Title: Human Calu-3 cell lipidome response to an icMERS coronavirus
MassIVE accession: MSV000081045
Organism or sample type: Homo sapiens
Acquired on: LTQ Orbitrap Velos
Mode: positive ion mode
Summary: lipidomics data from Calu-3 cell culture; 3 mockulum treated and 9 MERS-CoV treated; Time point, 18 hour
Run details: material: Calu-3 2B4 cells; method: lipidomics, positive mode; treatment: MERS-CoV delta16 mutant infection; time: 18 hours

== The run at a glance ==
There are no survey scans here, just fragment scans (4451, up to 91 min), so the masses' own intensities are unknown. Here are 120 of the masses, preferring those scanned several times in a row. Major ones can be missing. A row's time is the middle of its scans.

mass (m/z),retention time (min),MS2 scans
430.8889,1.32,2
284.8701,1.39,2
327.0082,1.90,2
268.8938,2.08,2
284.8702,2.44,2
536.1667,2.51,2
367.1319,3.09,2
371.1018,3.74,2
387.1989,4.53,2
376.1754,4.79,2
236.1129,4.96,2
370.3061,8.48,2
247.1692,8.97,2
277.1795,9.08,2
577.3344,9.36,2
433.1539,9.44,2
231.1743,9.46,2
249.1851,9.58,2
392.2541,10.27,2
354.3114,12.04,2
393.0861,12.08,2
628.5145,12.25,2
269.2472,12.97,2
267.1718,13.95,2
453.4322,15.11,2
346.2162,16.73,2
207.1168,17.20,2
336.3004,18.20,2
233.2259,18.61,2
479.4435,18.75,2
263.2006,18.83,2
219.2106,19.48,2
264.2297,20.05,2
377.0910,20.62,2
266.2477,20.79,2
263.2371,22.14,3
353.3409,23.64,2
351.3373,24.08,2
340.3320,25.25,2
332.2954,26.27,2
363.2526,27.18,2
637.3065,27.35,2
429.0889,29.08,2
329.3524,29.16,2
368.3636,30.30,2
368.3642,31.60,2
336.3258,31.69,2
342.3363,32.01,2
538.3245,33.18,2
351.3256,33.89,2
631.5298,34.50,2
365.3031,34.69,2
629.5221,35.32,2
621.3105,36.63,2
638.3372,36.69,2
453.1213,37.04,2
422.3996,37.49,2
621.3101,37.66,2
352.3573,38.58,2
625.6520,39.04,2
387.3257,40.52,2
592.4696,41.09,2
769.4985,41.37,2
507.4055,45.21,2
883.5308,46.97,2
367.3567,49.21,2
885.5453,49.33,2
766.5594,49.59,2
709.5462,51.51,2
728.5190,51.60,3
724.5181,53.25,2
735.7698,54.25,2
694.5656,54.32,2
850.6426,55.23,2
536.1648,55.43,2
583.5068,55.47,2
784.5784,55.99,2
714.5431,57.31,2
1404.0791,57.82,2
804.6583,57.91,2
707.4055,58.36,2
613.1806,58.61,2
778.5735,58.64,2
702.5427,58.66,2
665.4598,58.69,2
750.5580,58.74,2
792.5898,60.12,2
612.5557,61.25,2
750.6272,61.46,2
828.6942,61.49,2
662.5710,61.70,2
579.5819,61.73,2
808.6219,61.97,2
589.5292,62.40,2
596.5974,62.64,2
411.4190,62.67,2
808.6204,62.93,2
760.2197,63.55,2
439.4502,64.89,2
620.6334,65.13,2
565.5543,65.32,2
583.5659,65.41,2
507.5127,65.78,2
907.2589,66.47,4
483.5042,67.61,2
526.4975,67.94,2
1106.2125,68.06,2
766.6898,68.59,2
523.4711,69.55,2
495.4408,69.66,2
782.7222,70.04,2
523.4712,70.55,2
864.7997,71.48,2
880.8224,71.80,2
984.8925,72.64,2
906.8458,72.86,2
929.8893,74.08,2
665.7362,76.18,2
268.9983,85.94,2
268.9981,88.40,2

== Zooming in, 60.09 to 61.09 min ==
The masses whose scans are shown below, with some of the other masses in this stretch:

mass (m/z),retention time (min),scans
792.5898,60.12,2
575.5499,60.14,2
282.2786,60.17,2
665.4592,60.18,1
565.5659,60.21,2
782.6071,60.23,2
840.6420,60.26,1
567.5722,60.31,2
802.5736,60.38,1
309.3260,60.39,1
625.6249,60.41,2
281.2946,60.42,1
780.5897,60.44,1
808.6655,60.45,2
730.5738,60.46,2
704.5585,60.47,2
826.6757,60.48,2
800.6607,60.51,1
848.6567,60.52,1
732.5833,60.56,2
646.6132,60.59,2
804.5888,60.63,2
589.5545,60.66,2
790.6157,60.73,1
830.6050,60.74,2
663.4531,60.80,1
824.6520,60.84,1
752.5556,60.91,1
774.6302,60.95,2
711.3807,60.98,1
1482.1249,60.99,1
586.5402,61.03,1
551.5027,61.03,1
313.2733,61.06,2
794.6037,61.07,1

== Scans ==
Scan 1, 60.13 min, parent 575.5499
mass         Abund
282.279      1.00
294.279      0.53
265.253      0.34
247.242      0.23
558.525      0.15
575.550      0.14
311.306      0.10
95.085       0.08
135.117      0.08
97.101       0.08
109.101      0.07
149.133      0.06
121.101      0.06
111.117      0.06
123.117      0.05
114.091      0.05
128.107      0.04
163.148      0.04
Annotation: Likely formula C37H70N2O2 ([M+H]+, ion C37H71N2O2+).
Structure candidates for C37H70N2O2 [M+H]+, most likely first:
  N-[[[(E)-octadec-9-enoyl]amino]methyl]octadec-9-enamide, CCCCCCCCC=CCCCCCCCC(=O)NCNC(=O)CCCCCCCC=CCCCCCCCC (0.43)
  not listed (0.57)
Assigned peaks:
  m/z 95.085 C7H11+
  m/z 97.101 C7H13+
  m/z 109.101 C8H13+
  m/z 111.117 C8H15+
  m/z 114.091 C6H12NO+
  m/z 121.101 C9H13+
  m/z 123.117 C9H15+
  m/z 128.107 C7H14NO+
  m/z 135.117 C10H15+
  m/z 149.133 C11H17+
  m/z 163.148 C12H19+
  m/z 247.242 C18H31+
  m/z 265.253 C18H33O+
  m/z 282.279 C18H36NO+
  m/z 294.279 C19H36NO+
  m/z 311.306 C19H39N2O+
  m/z 558.525 C37H68NO2+ (NH3 lost)
  m/z 575.550 precursor

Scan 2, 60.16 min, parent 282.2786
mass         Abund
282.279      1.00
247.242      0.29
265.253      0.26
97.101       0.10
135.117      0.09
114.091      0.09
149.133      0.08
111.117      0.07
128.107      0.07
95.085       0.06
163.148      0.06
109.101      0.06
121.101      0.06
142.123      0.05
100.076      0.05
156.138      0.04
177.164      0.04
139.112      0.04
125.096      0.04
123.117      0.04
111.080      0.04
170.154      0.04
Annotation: Lipid FA 18:1 amide (C18H35NO, [M+H]+), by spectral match. Compound class: fatty acid amide.
Assigned peaks:
  m/z 95.085 C7H11+
  m/z 97.101 C7H13+
  m/z 100.076 C5H10NO+
  m/z 109.101 C8H13+
  m/z 111.080 C7H11O+
  m/z 111.117 C8H15+
  m/z 114.091 C6H12NO+
  m/z 121.101 C9H13+
  m/z 123.117 C9H15+
  m/z 125.096 C8H13O+
  m/z 128.107 C7H14NO+
  m/z 135.117 C10H15+
  m/z 139.112 C9H15O+
  m/z 142.123 C8H16NO+
  m/z 149.133 C11H17+
  m/z 156.138 C9H18NO+
  m/z 170.154 C10H20NO+
  m/z 247.242 C18H31+ (H2O + NH3 lost)
  m/z 265.253 C18H33O+ (NH3 lost)
  m/z 282.279 precursor

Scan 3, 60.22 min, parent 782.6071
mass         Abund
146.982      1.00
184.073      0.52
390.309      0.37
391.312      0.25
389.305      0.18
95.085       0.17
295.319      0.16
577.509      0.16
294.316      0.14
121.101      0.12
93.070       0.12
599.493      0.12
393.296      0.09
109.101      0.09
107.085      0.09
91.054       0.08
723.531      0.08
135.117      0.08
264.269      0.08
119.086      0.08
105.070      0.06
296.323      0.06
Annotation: Best ion formula, uncertain: C45H85NO7P+. This scan alone may not settle the call.
Assigned peaks:
  m/z 91.054 C7H7+
  m/z 93.070 C7H9+
  m/z 95.085 C7H11+
  m/z 105.070 C8H9+
  m/z 107.085 C8H11+
  m/z 109.101 C8H13+
  m/z 119.086 C9H11+
  m/z 121.101 C9H13+
  m/z 135.117 C10H15+
  m/z 184.073 C5H15NO4P+
  m/z 264.269 C18H34N+
  m/z 294.316 C20H40N+
  m/z 389.305 C25H41O3+
  m/z 599.493 C38H65NO4+•
  m/z 723.531 C42H76O7P+ (C3H9N lost)

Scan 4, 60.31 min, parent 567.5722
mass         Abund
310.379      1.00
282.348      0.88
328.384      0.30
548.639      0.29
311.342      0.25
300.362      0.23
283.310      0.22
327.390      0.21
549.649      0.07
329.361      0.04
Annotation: Best ion formula, uncertain: C36H73N2O2+. The selected precursor is its M+2 isotope peak.

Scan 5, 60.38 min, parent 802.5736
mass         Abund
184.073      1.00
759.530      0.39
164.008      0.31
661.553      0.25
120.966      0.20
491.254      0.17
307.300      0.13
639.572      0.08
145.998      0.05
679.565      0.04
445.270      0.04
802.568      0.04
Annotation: Best ion formula, uncertain: C45H82NNaO7P+. Class: Glycerophospholipids.
Assigned peaks:
  m/z 145.998 C2H6NNaO3P+
  m/z 164.008 C2H8NNaO4P+
  m/z 307.300 C21H39O+
  m/z 491.254 C25H41NaO6P+
  m/z 639.572 C43H75O3+
  m/z 661.553 C43H74NaO3+
  m/z 759.530 C43H77NaO7P+ (C2H5N lost)
  m/z 802.568 precursor

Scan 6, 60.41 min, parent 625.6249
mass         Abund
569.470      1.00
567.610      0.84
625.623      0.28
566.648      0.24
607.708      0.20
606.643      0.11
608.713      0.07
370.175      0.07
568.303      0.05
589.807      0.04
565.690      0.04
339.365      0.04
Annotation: Reads as inorganic or metal-containing ion. This scan alone may not settle the call.

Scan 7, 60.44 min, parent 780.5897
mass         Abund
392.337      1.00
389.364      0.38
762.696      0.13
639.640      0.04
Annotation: Best ion formula, uncertain: C45H83NO7P+. This scan alone may not settle the call.

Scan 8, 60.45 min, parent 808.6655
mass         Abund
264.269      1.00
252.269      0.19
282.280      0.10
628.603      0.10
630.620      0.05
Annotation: [M+H]+ of HexCer 18:1;O2/24:2, C48H89NO8 (rule-based lipid annotation).
Assigned peaks:
  m/z 252.269 C17H34N+
  m/z 264.269 C18H34N+
  m/z 282.280 C18H36NO+
  m/z 628.603 C42H78NO2+
  m/z 630.620 C42H80NO2+

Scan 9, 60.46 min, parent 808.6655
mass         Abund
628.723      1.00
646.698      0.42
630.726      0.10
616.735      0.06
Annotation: Composition C48H90NO8+; not identified further. This scan alone may not settle the call. Much of the strong signal is not assigned to this ion.

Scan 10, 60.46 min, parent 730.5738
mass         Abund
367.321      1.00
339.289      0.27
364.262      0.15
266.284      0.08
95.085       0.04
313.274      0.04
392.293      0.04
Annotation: Composition C41H81NO7P+; not identified further. Class: Glycerophospholipids.
Assigned peaks:
  m/z 95.085 C7H11+
  m/z 266.284 C18H36N+
  m/z 313.274 C19H37O3+
  m/z 339.289 C21H39O3+
  m/z 364.262 C18H39NO4P+
  m/z 367.321 C23H43O3+
  m/z 392.293 C20H43NO4P+

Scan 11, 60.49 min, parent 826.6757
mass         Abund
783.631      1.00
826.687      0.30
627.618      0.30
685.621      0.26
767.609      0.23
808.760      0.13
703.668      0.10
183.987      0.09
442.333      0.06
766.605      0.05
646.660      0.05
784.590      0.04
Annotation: A weak lead: HexCer 42:1;O4, C48H93NO10, [M+H-H2O]+. This scan alone may not settle the call.
Assigned peaks:
  m/z 442.333 C28H44NO3+
  m/z 783.631 C46H87O9+ (C2H5N lost)

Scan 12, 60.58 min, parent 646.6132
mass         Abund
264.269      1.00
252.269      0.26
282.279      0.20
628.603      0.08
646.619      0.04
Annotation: Cer 18:1;O2/24:2, C42H79NO3, [M+H]+; ceramide by its class-specific fragments.
Assigned peaks:
  m/z 252.269 C17H34N+
  m/z 264.269 C18H34N+
  m/z 282.279 C18H36NO+
  m/z 628.603 C42H78NO2+ (H2O lost)
  m/z 646.619 precursor

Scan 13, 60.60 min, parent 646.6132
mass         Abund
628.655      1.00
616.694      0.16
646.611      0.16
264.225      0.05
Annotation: Reads as inorganic or metal-containing ion.

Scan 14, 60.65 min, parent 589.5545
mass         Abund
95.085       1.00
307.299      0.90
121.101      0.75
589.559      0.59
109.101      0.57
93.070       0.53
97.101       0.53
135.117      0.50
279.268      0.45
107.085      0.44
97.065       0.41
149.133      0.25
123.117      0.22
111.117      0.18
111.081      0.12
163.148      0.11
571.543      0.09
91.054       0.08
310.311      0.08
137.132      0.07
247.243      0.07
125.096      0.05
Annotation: Composition C39H73O3+; not identified further.
Assigned peaks:
  m/z 91.054 C7H7+
  m/z 93.070 C7H9+
  m/z 95.085 C7H11+
  m/z 97.065 C6H9O+
  m/z 97.101 C7H13+
  m/z 107.085 C8H11+
  m/z 109.101 C8H13+
  m/z 111.081 C7H11O+
  m/z 111.117 C8H15+
  m/z 121.101 C9H13+
  m/z 123.117 C9H15+
  m/z 125.096 C8H13O+
  m/z 135.117 C10H15+
  m/z 137.132 C10H17+
  m/z 149.133 C11H17+
  m/z 163.148 C12H19+
  m/z 247.243 C18H31+
  m/z 279.268 C19H35O+
  m/z 307.299 C21H39O+
  m/z 571.543 C39H71O2+ (H2O lost)
  m/z 589.559 precursor

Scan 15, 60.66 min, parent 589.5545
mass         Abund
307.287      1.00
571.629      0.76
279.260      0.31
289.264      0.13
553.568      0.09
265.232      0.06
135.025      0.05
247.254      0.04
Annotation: Composition C39H73O3+; not identified further. This scan alone may not settle the call. Much of the strong signal is not assigned to this ion.

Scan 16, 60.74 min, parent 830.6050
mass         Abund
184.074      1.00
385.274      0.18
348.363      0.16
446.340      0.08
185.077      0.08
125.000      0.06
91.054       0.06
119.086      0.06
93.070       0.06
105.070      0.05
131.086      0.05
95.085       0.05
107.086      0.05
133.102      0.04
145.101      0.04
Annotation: Composition C49H85NO7P+; not identified further. Class: Glycerophospholipids.
Assigned peaks:
  m/z 91.054 C7H7+
  m/z 93.070 C7H9+
  m/z 95.085 C7H11+
  m/z 105.070 C8H9+
  m/z 107.086 C8H11+
  m/z 119.086 C9H11+
  m/z 125.000 C2H6O4P+
  m/z 131.086 C10H11+
  m/z 133.102 C10H13+
  m/z 145.101 C11H13+
  m/z 184.074 C5H15NO4P+
  m/z 348.363 C24H46N+
  m/z 385.274 C25H37O3+

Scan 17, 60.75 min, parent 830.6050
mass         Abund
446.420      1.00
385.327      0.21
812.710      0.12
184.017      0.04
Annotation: Composition C49H85NO7P+; not identified further. Class: Glycerophospholipids. This scan alone may not settle the call.
Assigned peaks:
  m/z 184.017 C7H7NO3P+
  m/z 446.420 C26H56NO4+

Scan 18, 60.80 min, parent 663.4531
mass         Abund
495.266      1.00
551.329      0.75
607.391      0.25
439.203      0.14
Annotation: Likely Tris(2,4-di-tert-butylphenyl)phosphate, CC(C)(C)c1ccc(OP(=O)(Oc2ccc(C(C)(C)C)cc2C(C)(C)C)Oc2ccc(C(C)(C)C)cc2C(C)(C)C)c(C(C)(C)C)c1 or a close isomer (C42H63O4P, [M+H]+). Class: Organic phosphoric acids and derivatives.
Structure candidates for C42H63O4P [M+H]+, most likely first:
  Tris(2,4-di-tert-butylphenyl)phosphate, CC(C)(C)c1ccc(OP(=O)(Oc2ccc(C(C)(C)C)cc2C(C)(C)C)Oc2ccc(C(C)(C)C)cc2C(C)(C)C)c(C(C)(C)C)c1 (0.40)
  tris(3,5-ditert-butylphenyl) phosphate, CC(C)(C)c1cc(OP(=O)(Oc2cc(C(C)(C)C)cc(C(C)(C)C)c2)Oc2cc(C(C)(C)C)cc(C(C)(C)C)c2)cc(C(C)(C)C)c1 (0.04)
  not listed (0.56)
Assigned peaks:
  m/z 439.203 C26H32O4P+
  m/z 495.266 C30H40O4P+
  m/z 551.329 C34H48O4P+
  m/z 607.391 C38H56O4P+ (C4H8 lost)

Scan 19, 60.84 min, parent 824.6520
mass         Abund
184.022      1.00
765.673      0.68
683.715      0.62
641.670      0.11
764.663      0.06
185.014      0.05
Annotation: Best ion formula, uncertain: C48H91NO7P+. This scan alone may not settle the call.

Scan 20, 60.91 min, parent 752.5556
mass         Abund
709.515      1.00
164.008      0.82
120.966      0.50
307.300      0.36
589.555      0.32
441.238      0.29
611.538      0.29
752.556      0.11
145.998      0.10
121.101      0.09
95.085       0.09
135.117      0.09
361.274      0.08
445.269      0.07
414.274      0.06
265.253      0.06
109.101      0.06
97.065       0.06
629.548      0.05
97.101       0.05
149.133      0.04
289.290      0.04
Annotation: Probably PE O-36:2, C41H80NO7P, as [M+Na]+. Another ion of the same compound would help confirm this.
Assigned peaks:
  m/z 95.085 C7H11+
  m/z 97.065 C6H9O+
  m/z 97.101 C7H13+
  m/z 109.101 C8H13+
  m/z 121.101 C9H13+
  m/z 135.117 C10H15+
  m/z 145.998 C2H6NNaO3P+
  m/z 149.133 C11H17+
  m/z 164.008 C2H8NNaO4P+
  m/z 265.253 C18H33O+
  m/z 289.290 C21H37+
  m/z 307.300 C21H39O+
  m/z 361.274 C23H37O3+
  m/z 414.274 C20H42NNaO4P+
  m/z 441.238 C21H39NaO6P+
  m/z 445.269 C21H43NaO6P+
  m/z 611.538 C39H72NaO3+
  m/z 629.548 C39H74NaO4+
  m/z 709.515 C39H75NaO7P+ (C2H5N lost)
  m/z 752.556 precursor

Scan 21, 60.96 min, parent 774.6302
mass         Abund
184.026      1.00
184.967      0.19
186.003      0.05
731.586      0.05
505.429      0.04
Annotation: Best ion formula, uncertain: C44H87NO7P+. The selected precursor is its M+2 isotope peak.

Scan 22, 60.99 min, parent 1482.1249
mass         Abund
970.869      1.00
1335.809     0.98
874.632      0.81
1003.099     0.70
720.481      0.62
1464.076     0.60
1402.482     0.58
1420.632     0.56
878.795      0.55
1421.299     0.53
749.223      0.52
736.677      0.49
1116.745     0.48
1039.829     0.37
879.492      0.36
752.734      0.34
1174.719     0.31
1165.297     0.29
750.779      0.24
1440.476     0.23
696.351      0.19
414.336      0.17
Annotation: Best ion formula, uncertain: C82H160N2NaO14P2+. Another ion of the same compound would help confirm this.

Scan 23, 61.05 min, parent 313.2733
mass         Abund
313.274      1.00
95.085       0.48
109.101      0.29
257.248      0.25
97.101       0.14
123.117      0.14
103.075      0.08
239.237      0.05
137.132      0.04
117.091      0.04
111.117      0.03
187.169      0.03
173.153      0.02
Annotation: Composition C19H37O3+; not identified further. Class: Glycerolipids.
Assigned peaks:
  m/z 95.085 C7H11+
  m/z 97.101 C7H13+
  m/z 103.075 C5H11O2+
  m/z 109.101 C8H13+
  m/z 111.117 C8H15+
  m/z 117.091 C6H13O2+
  m/z 123.117 C9H15+
  m/z 137.132 C10H17+
  m/z 173.153 C10H21O2+
  m/z 187.169 C11H23O2+
  m/z 239.237 C16H31O+ (C3H6O2 lost)
  m/z 257.248 C16H33O2+ (C3H4O lost)
  m/z 313.274 precursor

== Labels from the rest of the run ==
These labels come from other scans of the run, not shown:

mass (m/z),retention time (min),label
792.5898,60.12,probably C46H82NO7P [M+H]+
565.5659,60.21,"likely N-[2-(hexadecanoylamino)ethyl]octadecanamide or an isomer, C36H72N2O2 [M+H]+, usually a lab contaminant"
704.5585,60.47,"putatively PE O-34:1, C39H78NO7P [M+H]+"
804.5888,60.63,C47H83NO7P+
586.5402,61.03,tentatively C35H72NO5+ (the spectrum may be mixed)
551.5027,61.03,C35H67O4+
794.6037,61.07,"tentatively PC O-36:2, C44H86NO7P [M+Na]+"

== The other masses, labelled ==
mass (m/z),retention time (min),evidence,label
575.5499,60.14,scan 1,probably C37H70N2O2 [M+H]+
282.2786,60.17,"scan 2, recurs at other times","putatively FA 18:1 amide, C18H35NO [M+H]+, usually a lab contaminant (perhaps background, or a peak's tail)"
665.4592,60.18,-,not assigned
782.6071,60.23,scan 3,tentatively C45H85NO7P+
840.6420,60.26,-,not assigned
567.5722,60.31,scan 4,perhaps an isotope peak of C36H73N2O2+
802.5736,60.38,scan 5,tentatively C45H82NNaO7P+
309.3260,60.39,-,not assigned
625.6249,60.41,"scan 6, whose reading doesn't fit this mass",not assigned
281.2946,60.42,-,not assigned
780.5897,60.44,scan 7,tentatively C45H83NO7P+
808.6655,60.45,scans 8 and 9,"HexCer 18:1;O2/24:2, C48H89NO8 [M+H]+"
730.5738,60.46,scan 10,C41H81NO7P+
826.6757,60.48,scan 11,"tentatively HexCer 42:1;O4, C48H93NO10 [M+H-H2O]+"
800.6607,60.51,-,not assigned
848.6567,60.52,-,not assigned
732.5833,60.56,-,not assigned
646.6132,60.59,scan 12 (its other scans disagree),"Cer 18:1;O2/24:2, C42H79NO3 [M+H]+"
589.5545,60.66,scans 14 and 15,C39H73O3+
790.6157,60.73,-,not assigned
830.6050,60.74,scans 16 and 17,C49H85NO7P+
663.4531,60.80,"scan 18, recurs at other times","likely Tris(2,4-di-tert-butylphenyl)phosphate or an isomer, C42H63O4P [M+H]+, usually a lab contaminant (perhaps background, or a peak's tail)"
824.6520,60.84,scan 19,tentatively C48H91NO7P+
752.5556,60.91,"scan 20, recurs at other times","likely PE O-36:2, C41H80NO7P [M+Na]+ (perhaps background, or a peak's tail)"
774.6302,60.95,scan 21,perhaps an isotope peak of C44H87NO7P+
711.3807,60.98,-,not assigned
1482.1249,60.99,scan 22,tentatively C82H160N2NaO14P2+
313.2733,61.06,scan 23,C19H37O3+